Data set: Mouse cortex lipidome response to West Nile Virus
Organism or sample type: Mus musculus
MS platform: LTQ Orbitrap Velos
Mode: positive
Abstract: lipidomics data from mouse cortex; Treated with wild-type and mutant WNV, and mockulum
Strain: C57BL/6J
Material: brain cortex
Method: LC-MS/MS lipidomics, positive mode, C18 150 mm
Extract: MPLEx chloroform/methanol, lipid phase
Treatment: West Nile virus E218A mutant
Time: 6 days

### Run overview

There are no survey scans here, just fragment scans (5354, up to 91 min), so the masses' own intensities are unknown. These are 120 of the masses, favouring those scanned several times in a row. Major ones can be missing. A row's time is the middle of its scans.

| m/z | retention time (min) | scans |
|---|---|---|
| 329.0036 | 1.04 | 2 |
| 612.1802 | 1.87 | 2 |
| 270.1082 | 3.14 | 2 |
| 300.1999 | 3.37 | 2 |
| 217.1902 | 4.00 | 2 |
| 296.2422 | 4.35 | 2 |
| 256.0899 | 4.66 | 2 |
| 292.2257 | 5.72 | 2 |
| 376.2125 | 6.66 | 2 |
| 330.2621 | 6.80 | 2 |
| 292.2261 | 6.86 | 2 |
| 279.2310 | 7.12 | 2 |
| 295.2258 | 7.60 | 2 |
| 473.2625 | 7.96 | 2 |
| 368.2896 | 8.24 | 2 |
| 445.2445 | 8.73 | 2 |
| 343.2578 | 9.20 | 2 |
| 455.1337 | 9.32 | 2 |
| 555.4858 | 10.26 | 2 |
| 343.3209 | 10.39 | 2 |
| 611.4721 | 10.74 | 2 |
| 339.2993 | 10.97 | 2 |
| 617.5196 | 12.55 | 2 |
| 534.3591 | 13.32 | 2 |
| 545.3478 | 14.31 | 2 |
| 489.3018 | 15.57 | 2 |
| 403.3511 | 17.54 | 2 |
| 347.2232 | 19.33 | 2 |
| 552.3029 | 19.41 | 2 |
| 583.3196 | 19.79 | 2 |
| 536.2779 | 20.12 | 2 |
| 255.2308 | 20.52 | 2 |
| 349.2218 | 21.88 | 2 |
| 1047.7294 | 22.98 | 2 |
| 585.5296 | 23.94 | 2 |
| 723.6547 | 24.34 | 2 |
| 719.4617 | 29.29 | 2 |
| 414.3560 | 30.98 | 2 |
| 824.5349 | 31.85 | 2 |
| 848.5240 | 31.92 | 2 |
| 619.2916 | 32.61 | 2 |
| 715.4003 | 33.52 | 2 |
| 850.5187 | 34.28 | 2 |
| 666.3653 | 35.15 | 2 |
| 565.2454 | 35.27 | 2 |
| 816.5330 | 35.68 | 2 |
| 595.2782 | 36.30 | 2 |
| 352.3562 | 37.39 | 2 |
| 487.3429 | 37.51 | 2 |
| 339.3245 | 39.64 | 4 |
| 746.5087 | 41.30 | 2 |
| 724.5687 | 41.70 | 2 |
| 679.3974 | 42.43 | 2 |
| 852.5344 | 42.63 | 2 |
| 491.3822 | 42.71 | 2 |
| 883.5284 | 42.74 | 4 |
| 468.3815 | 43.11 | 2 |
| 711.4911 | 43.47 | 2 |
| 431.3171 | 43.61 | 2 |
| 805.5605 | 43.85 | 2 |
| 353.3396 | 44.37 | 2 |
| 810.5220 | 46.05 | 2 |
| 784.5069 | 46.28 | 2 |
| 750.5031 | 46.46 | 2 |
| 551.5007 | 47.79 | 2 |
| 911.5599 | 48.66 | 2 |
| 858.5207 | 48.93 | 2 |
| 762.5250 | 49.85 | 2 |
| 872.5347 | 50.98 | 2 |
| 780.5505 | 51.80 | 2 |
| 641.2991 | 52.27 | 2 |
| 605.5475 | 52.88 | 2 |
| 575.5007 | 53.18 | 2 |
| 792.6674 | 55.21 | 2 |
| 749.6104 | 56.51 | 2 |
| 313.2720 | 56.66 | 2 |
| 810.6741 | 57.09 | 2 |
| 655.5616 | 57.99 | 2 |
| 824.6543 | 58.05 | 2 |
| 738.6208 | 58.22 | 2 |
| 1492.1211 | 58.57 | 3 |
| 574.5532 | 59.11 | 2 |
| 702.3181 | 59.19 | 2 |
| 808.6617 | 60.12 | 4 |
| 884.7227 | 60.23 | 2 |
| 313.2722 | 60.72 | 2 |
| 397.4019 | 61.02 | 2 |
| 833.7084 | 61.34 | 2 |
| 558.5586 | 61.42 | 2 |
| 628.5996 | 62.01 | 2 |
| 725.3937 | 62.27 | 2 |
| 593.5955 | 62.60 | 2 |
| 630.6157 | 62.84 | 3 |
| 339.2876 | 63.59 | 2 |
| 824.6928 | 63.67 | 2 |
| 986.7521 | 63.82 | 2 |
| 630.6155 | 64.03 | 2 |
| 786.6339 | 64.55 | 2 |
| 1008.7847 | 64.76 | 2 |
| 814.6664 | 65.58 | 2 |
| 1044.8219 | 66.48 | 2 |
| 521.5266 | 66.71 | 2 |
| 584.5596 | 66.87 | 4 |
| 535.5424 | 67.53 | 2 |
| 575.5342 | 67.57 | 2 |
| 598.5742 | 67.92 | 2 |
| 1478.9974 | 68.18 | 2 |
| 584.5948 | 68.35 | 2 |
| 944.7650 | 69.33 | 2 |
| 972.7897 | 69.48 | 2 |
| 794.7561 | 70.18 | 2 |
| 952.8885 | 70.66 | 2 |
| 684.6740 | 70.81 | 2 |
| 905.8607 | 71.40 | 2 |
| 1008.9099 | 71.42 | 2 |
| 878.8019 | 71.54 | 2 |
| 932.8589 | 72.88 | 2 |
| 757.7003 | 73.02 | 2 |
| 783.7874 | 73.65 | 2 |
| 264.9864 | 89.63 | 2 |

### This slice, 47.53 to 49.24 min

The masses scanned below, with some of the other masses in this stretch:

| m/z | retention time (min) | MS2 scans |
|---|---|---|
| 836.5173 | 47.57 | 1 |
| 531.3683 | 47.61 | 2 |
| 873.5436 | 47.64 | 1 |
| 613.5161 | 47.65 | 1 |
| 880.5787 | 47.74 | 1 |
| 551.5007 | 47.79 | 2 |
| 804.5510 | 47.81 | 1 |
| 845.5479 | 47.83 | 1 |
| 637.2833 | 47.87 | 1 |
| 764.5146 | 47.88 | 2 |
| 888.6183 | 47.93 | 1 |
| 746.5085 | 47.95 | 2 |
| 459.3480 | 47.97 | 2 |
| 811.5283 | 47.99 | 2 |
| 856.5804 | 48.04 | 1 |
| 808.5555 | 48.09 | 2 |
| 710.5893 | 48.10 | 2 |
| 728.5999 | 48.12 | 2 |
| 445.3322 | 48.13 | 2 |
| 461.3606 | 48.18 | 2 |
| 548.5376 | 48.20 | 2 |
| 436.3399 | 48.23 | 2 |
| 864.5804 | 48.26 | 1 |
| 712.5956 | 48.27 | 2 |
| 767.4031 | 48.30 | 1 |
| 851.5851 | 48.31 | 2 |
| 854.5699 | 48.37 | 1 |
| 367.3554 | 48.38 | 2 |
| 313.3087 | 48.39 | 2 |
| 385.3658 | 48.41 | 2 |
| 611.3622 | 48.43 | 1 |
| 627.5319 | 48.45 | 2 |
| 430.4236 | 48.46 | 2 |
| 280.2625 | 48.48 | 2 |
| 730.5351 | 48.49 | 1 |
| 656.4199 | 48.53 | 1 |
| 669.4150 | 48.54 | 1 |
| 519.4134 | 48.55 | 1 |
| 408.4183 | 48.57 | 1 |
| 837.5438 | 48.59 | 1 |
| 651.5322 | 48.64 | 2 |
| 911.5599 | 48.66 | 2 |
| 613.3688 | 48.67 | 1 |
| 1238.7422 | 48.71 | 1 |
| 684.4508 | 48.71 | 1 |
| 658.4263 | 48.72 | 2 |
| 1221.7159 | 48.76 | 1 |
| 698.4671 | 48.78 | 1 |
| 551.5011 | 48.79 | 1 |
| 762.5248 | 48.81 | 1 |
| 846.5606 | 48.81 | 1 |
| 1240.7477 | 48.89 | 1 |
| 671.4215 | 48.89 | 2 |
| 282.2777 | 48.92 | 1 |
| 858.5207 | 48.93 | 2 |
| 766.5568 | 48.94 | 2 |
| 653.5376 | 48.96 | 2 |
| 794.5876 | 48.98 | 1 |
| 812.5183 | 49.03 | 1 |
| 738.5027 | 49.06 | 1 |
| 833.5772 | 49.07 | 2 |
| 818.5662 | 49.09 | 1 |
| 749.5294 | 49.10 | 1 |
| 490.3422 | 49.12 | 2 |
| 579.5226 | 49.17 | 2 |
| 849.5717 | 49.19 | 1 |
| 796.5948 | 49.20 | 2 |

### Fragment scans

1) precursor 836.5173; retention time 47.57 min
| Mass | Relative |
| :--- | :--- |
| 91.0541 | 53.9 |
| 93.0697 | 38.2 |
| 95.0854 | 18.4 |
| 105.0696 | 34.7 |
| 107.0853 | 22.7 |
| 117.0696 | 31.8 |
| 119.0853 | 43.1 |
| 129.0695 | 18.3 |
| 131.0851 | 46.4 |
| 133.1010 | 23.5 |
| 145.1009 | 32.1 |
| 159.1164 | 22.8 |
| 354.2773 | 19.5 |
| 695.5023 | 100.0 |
The ion is C49H75NO8P+. Estimated probability 1.00. Class: Glycerophospholipids.
Peak assignments:
- 91.0541 C7H7+
- 93.0697 C7H9+
- 95.0854 C7H11+
- 105.0696 C8H9+
- 107.0853 C8H11+
- 117.0696 C9H9+
- 119.0853 C9H11+
- 129.0695 C10H9+
- 131.0851 C10H11+
- 133.1010 C10H13+
- 145.1009 C11H13+
- 159.1164 C12H15+
- 695.5023 C47H67O4+

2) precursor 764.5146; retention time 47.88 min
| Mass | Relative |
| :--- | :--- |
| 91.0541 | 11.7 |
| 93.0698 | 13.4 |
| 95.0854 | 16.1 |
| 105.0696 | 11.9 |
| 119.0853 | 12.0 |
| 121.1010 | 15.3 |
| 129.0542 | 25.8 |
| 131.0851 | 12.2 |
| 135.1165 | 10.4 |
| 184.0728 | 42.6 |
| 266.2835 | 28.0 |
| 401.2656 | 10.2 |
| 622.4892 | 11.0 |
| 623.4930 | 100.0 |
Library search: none. No confident formula. Low-mass fragments fit 135.1165 C10H15+, 131.0851 C10H11+, 129.0542 C6H9O3+, 121.1010 C9H13+, 119.0853 C9H11+, 105.0696 C8H9+, 95.0854 C7H11+, 93.0698 C7H9+, 91.0541 C7H7+.

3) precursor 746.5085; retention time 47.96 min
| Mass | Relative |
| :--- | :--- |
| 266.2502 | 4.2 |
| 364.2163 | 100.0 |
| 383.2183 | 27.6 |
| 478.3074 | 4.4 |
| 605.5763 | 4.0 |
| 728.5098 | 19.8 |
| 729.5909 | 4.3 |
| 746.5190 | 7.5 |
A weak lead: PE 38:6, C43H74NO8P, [M+H-H2O]+. A better scan would help confirm this. Estimated probability 0.66.
Peak assignments:
- 383.2183 C17H36O7P+
- 478.3074 C27H45NO4P+
- 746.5190 precursor

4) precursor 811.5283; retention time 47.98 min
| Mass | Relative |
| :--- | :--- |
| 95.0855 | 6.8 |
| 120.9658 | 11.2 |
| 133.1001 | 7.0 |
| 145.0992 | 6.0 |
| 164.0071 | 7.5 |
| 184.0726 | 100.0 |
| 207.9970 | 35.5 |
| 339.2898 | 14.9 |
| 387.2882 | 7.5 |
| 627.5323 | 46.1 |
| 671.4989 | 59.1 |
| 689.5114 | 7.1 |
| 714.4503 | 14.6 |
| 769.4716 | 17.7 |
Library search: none. No confident formula. Low-mass fragments fit 95.0855 C7H11+.

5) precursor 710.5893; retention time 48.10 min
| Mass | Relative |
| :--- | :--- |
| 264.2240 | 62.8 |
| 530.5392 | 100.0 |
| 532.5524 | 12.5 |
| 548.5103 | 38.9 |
The ion is C42H80NO7+. A better scan would help confirm this.

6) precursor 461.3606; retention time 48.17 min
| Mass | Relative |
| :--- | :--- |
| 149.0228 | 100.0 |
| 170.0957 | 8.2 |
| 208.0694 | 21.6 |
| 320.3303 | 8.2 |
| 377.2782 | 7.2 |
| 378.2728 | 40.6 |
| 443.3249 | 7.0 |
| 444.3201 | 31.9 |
Likely formula C29H48O4 ([M+H]+, ion C29H49O4+). Estimated probability 0.95. Class: Benzene and substituted derivatives.
Candidates for C29H48O4 [M+H]+, with the chance of each:
- 1-O-decyl 2-O-undecyl benzene-1,2-dicarboxylate, CCCCCCCCCCCOC(=O)c1ccccc1C(=O)OCCCCCCCCCC 0.16
- CCCCCCCCCCCCCCOC(=O)c1ccccc1C(=O)OC(C(C)C)C(C)C 0.11
- 2-O-heptan-2-yl 1-O-tetradecyl benzene-1,2-dicarboxylate, CCCCCCCCCCCCCCOC(=O)c1ccccc1C(=O)OC(C)CCCCC 0.09
- CCCCCCCCCCCCCCOC(=O)c1ccccc1C(=O)OC(C)CCC(C)C 0.05
- 1-O-octyl 2-O-tridecyl benzene-1,2-dicarboxylate, CCCCCCCCCCCCCOC(=O)c1ccccc1C(=O)OCCCCCCCC 0.04
- something else 0.55
Peak assignments:
- 149.0228 C8H5O3+

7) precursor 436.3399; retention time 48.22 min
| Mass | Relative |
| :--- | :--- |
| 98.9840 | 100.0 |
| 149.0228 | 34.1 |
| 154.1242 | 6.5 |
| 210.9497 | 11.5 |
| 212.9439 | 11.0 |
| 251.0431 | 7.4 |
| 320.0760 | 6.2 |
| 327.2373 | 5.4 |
Best ion formula, uncertain: C26H46NO4+. Some main peaks are unassigned, so the spectrum may be mixed.

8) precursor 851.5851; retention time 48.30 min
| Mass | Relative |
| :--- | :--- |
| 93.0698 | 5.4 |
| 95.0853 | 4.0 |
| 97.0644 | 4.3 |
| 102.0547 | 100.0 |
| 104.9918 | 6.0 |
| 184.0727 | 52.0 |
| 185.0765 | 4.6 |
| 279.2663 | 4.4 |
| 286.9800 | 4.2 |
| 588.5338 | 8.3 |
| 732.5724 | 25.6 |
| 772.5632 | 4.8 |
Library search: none. No confident formula. Low-mass fragments fit 102.0547 C4H8NO2+, 93.0698 C7H9+.

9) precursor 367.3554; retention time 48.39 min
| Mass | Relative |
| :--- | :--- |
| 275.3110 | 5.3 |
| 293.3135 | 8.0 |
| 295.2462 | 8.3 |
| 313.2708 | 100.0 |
Best ion formula, uncertain: C24H47O2+. A better scan would help confirm this. Some main peaks are unassigned, so the spectrum may be mixed.

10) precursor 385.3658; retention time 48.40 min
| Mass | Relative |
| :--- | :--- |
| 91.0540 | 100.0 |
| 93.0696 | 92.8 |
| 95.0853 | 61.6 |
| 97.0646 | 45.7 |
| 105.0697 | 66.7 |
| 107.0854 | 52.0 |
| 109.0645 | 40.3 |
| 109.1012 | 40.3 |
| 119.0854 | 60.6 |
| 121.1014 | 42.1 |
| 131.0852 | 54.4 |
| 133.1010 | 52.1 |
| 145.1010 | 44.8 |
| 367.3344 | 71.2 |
Best ion formula, uncertain: C24H49O3+. A better scan would help confirm this. Estimated probability 0.77.
Peak assignments:
- 91.0540 C7H7+
- 93.0696 C7H9+
- 95.0853 C7H11+
- 97.0646 C6H9O+
- 105.0697 C8H9+
- 107.0854 C8H11+
- 109.0645 C7H9O+
- 109.1012 C8H13+
- 119.0854 C9H11+
- 121.1014 C9H13+
- 133.1010 C10H13+

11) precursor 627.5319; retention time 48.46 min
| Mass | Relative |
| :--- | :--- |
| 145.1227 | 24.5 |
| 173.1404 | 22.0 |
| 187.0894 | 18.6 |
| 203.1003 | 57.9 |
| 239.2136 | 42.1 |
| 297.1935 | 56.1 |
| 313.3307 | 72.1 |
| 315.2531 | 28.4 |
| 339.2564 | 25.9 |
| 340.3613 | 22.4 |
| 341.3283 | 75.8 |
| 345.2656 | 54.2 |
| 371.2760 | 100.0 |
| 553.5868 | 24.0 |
The ion is C41H71O4+. A better scan would help confirm this. Some main peaks are unassigned, so the spectrum may be mixed.

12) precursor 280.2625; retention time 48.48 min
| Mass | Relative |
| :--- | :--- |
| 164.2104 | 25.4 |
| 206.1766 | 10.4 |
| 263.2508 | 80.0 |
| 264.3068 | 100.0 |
Best ion formula, uncertain: C18H34NO+. Some main peaks are unassigned, so the spectrum may be mixed.

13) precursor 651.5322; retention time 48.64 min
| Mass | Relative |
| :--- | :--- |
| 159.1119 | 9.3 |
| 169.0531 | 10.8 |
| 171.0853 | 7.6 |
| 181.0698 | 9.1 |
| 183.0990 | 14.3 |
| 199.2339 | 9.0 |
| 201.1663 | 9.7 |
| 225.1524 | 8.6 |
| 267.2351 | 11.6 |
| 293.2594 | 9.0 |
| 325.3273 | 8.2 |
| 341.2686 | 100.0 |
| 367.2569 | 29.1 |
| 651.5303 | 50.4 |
Likely formula C43H72O5 ([M+H-H2O]+, ion C43H71O4+). A better scan would help confirm this. Estimated probability 0.88.
Peak assignments:
- 341.2686 C20H37O4+
- 651.5303 precursor

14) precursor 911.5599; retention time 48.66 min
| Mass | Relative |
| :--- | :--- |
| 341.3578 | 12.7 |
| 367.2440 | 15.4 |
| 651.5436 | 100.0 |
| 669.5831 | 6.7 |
Likely formula C49H83O13P ([M+H]+, ion C49H84O13P+). Estimated probability 0.87. Class: Glycerophospholipids. A better scan would help confirm this.
Peak assignments:
- 651.5436 C40H76O4P+
- 669.5831 C44H77O4+

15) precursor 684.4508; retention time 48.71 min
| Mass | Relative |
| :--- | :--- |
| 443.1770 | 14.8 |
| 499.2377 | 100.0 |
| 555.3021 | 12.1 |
Likely siloxane background ion. A better scan would help confirm this. Estimated probability 0.93.

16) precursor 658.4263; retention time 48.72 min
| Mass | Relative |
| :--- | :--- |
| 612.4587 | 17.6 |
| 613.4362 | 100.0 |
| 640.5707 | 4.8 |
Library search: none. Candidate ion formulas, none certain: C31H65NO11P+, score 0.29.

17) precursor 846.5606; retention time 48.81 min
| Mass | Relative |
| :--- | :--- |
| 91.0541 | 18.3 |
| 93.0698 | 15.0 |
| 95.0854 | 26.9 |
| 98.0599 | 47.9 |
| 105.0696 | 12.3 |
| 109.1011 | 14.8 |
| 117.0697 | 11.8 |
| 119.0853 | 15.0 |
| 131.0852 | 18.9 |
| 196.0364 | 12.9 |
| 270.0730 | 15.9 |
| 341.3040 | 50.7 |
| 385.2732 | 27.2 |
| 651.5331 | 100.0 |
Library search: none. No confident formula. Low-mass fragments fit 131.0852 C10H11+, 119.0853 C9H11+, 117.0697 C9H9+, 109.1011 C8H13+, 105.0696 C8H9+, 98.0599 C5H8NO+, 95.0854 C7H11+, 93.0698 C7H9+, 91.0541 C7H7+. Often a marker: 91.0541 (benzyl or tropylium); isomers are possible.

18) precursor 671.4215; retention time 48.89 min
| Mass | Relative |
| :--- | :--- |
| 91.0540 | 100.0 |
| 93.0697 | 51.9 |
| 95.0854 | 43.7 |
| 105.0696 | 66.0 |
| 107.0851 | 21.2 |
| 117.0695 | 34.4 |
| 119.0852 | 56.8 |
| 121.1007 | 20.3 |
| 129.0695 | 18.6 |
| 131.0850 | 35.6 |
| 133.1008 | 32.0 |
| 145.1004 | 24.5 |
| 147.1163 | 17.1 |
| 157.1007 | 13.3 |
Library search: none. Candidate ion formulas, none certain: C50H55O+, score 0.14. Low-mass fragments fit 157.1007 C12H13+, 147.1163 C11H15+, 145.1004 C11H13+, 133.1008 C10H13+, 131.0850 C10H11+, 129.0695 C10H9+, 121.1007 C9H13+, 119.0852 C9H11+, 117.0695 C9H9+, 107.0851 C8H11+, 105.0696 C8H9+, 95.0854 C7H11+, 93.0697 C7H9+, 91.0540 C7H7+. Often a marker: 91.0540 (benzyl or tropylium); isomers are possible.

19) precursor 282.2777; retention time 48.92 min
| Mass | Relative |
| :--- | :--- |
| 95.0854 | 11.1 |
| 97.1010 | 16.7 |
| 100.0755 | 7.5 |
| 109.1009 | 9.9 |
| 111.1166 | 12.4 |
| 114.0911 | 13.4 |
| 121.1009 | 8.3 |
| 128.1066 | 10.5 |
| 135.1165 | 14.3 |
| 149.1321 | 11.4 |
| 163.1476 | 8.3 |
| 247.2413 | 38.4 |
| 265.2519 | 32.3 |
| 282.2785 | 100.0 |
A weak lead: FA 18:1 amide, C18H35NO, [M+H]+. Estimated probability 0.50.
Peak assignments:
- 95.0854 C7H11+
- 97.1010 C7H13+
- 100.0755 C5H10NO+
- 109.1009 C8H13+
- 111.1166 C8H15+
- 114.0911 C6H12NO+
- 121.1009 C9H13+
- 128.1066 C7H14NO+
- 135.1165 C10H15+
- 149.1321 C11H17+
- 247.2413 C18H31+
- 265.2519 C18H33O+
- 282.2785 precursor

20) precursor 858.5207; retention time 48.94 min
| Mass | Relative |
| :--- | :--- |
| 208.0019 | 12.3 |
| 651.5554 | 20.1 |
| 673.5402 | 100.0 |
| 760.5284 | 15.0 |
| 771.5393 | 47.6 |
Likely formula C46H78NO10P ([M+Na]+, ion C46H78NNaO10P+). A better scan would help confirm this. Estimated probability 0.91.
Peak assignments:
- 651.5554 C40H75O6+
- 673.5402 C42H73O6+
- 760.5284 C44H75NO7P+

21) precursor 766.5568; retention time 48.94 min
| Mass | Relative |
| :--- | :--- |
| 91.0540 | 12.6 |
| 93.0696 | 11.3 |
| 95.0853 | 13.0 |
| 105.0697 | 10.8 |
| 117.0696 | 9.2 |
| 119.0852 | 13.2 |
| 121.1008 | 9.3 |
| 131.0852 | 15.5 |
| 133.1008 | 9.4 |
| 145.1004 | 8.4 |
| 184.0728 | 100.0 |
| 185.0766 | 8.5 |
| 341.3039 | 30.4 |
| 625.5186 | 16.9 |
Best ion formula, uncertain: C40H81NO10P+. A better scan would help confirm this. Estimated probability 0.62.
Peak assignments:
- 91.0540 C7H7+
- 93.0696 C7H9+
- 95.0853 C7H11+
- 105.0697 C8H9+
- 117.0696 C9H9+
- 119.0852 C9H11+
- 121.1008 C9H13+
- 131.0852 C10H11+
- 133.1008 C10H13+
- 145.1004 C11H13+
- 184.0728 C5H15NO4P+
- 341.3039 C21H41O3+

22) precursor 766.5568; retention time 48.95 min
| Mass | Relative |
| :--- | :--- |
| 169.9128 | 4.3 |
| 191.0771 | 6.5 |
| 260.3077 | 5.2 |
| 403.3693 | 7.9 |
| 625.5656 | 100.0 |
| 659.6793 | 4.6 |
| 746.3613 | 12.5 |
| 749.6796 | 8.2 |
Best ion formula, uncertain: C40H81NO10P+. A better scan would help confirm this. Estimated probability 0.72.
Peak assignments:
- 625.5656 C39H78O3P+

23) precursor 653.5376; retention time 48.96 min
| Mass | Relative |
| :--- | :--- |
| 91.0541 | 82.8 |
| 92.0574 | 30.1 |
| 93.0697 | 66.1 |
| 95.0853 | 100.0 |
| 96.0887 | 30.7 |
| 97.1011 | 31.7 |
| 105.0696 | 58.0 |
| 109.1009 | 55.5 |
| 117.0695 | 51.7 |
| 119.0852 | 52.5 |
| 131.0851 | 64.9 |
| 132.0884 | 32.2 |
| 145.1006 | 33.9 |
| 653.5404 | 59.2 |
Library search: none. No confident formula. Low-mass fragments fit 145.1006 C11H13+, 131.0851 C10H11+, 119.0852 C9H11+, 117.0695 C9H9+, 109.1009 C8H13+, 105.0696 C8H9+, 97.1011 C7H13+, 95.0853 C7H11+, 93.0697 C7H9+, 91.0541 C7H7+. Often a marker: 91.0541 (benzyl or tropylium); isomers are possible.

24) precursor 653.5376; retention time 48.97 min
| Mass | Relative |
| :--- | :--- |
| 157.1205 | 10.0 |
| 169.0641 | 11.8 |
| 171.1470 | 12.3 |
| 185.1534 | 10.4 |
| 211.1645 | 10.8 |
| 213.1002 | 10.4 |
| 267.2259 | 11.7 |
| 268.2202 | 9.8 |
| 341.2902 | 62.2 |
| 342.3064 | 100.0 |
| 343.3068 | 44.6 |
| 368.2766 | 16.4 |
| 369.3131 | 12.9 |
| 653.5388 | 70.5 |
Best ion formula, uncertain: C43H71O4+. What was isolated is the M+2 isotope of that ion.

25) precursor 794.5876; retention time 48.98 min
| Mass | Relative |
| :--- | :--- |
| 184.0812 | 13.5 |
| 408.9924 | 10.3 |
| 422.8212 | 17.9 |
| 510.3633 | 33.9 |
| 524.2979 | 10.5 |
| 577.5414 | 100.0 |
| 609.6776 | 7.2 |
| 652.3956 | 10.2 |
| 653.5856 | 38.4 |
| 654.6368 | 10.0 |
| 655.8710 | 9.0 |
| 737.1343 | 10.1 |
Best ion formula, uncertain: C42H85NO10P+. A better scan would help confirm this. Estimated probability 0.67.
Peak assignments:
- 184.0812 C5H14NO6+
- 524.2979 C24H47NO9P+
- 654.6368 C41H84NO4+

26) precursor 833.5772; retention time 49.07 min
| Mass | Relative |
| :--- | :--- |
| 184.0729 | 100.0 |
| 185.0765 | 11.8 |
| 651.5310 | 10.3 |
A weak lead: PE 42:8, C47H78NO8P, [M+NH4]+. A better scan would help confirm this. Estimated probability 0.66.
Peak assignments:
- 184.0729 C5H15NO4P+

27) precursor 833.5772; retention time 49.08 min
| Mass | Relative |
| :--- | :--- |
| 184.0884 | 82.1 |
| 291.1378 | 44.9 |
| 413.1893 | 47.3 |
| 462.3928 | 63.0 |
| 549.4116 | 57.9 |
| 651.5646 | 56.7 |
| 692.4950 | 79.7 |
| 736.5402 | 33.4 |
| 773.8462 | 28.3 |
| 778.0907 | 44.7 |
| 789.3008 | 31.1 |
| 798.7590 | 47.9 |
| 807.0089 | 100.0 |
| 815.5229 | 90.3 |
Best ion formula, uncertain: C47H82N2O8P+.

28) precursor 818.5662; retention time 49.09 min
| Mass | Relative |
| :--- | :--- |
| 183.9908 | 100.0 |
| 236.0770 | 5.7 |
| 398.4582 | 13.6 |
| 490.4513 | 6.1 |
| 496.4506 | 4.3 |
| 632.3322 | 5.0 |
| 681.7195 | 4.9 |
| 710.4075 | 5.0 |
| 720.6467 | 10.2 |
Best ion formula, uncertain: C47H81NO8P+. A better scan would help confirm this. Estimated probability 0.82.
Peak assignments:
- 183.9908 C7H5O4P+•
- 496.4506 C34H58NO+

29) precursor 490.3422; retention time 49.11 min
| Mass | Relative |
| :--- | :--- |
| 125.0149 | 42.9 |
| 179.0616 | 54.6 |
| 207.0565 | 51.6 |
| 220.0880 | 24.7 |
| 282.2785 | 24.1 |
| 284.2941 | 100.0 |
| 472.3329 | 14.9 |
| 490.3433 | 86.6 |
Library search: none. Candidate ion formulas, none certain: C29H49NO3P+, score 0.33. Precursor loses H2O to 472.3329.

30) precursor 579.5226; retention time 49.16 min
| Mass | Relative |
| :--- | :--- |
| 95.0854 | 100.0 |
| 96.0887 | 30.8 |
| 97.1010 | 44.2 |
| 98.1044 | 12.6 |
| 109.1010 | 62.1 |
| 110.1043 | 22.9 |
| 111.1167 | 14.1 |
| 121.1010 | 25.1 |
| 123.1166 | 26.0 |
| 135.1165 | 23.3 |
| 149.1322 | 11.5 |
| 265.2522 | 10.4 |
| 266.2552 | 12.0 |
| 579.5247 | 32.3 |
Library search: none. No confident formula. Low-mass fragments fit 149.1322 C11H17+, 135.1165 C10H15+, 123.1166 C9H15+, 121.1010 C9H13+, 111.1167 C8H15+, 109.1010 C8H13+, 97.1010 C7H13+, 95.0854 C7H11+.

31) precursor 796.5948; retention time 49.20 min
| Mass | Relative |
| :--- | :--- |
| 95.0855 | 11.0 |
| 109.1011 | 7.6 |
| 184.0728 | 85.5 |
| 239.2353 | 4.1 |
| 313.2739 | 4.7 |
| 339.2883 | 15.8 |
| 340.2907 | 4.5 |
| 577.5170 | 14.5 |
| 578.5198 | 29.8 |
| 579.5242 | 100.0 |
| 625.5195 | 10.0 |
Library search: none. No confident formula. Low-mass fragments fit 109.1011 C8H13+, 95.0855 C7H11+.

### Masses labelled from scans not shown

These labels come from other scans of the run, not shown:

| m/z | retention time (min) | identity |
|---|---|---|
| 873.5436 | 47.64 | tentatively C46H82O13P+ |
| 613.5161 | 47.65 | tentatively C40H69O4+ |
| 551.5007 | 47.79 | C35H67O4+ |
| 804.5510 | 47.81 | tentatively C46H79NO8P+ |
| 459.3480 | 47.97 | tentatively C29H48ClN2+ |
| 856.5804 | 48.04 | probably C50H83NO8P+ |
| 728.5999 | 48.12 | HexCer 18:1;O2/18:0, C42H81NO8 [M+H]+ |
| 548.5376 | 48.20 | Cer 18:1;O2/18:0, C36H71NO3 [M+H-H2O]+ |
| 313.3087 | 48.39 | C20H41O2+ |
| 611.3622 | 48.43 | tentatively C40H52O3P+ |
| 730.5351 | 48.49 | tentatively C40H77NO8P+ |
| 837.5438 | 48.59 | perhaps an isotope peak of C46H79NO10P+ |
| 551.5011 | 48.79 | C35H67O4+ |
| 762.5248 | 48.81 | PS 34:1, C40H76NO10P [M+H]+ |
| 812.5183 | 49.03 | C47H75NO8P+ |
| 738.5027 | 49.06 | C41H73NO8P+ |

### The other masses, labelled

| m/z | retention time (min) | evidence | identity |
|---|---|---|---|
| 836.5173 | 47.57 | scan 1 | C49H75NO8P+ |
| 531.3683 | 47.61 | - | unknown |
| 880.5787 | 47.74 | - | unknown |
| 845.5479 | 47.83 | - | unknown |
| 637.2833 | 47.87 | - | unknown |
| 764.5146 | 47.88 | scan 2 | unknown |
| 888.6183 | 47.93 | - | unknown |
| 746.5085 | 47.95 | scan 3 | tentatively PE 38:6, C43H74NO8P [M+H-H2O]+ |
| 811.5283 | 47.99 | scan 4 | unknown |
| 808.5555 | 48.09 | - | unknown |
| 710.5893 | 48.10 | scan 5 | probably C42H80NO7+ |
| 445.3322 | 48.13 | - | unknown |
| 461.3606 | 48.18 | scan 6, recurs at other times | probably C29H48O4 [M+H]+ (perhaps background, or a peak's tail) |
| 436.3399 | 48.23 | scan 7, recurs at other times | tentatively C26H46NO4+ (the spectrum may be mixed) (perhaps background, or a peak's tail) |
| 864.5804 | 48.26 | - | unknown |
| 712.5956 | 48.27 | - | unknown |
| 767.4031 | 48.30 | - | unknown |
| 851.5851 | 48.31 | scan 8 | unknown |
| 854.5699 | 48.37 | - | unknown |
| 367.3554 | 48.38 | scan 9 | tentatively C24H47O2+ (the spectrum may be mixed) |
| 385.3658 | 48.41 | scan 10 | tentatively C24H49O3+ |
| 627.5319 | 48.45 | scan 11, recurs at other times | probably C41H71O4+ (the spectrum may be mixed) (perhaps background, or a peak's tail) |
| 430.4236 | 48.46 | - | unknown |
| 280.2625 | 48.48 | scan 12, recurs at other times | tentatively C18H34NO+ (the spectrum may be mixed) (perhaps background, or a peak's tail) |
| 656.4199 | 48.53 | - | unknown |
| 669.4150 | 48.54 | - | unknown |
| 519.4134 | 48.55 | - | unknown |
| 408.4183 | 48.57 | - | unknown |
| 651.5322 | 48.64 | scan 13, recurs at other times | probably C43H72O5 [M+H-H2O]+ (perhaps background, or a peak's tail) |
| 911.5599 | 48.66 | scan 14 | probably C49H83O13P [M+H]+ |
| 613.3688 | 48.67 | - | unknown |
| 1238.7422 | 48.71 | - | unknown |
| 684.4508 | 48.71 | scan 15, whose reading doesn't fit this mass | unknown |
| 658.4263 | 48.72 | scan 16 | unknown |
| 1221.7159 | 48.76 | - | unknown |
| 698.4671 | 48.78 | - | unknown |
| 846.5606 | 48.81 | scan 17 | unknown |
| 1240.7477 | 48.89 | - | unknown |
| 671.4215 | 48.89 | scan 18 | unknown |
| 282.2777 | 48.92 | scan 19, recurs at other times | tentatively FA 18:1 amide, C18H35NO [M+H]+, usually a lab contaminant (perhaps background, or a peak's tail) |
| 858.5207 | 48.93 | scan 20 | probably C46H78NO10P [M+Na]+ |
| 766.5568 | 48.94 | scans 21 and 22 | tentatively C40H81NO10P+ |
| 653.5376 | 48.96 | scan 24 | perhaps an isotope peak of C43H71O4+ |
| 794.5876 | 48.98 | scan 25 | tentatively C42H85NO10P+ |
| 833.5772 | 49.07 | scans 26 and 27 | tentatively PE 42:8, C47H78NO8P [M+NH4]+ |
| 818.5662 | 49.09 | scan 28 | tentatively C47H81NO8P+ |
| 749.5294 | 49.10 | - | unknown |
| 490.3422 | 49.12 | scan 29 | unknown |
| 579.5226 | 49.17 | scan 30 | unknown |
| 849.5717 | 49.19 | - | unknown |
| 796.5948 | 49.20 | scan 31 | unknown |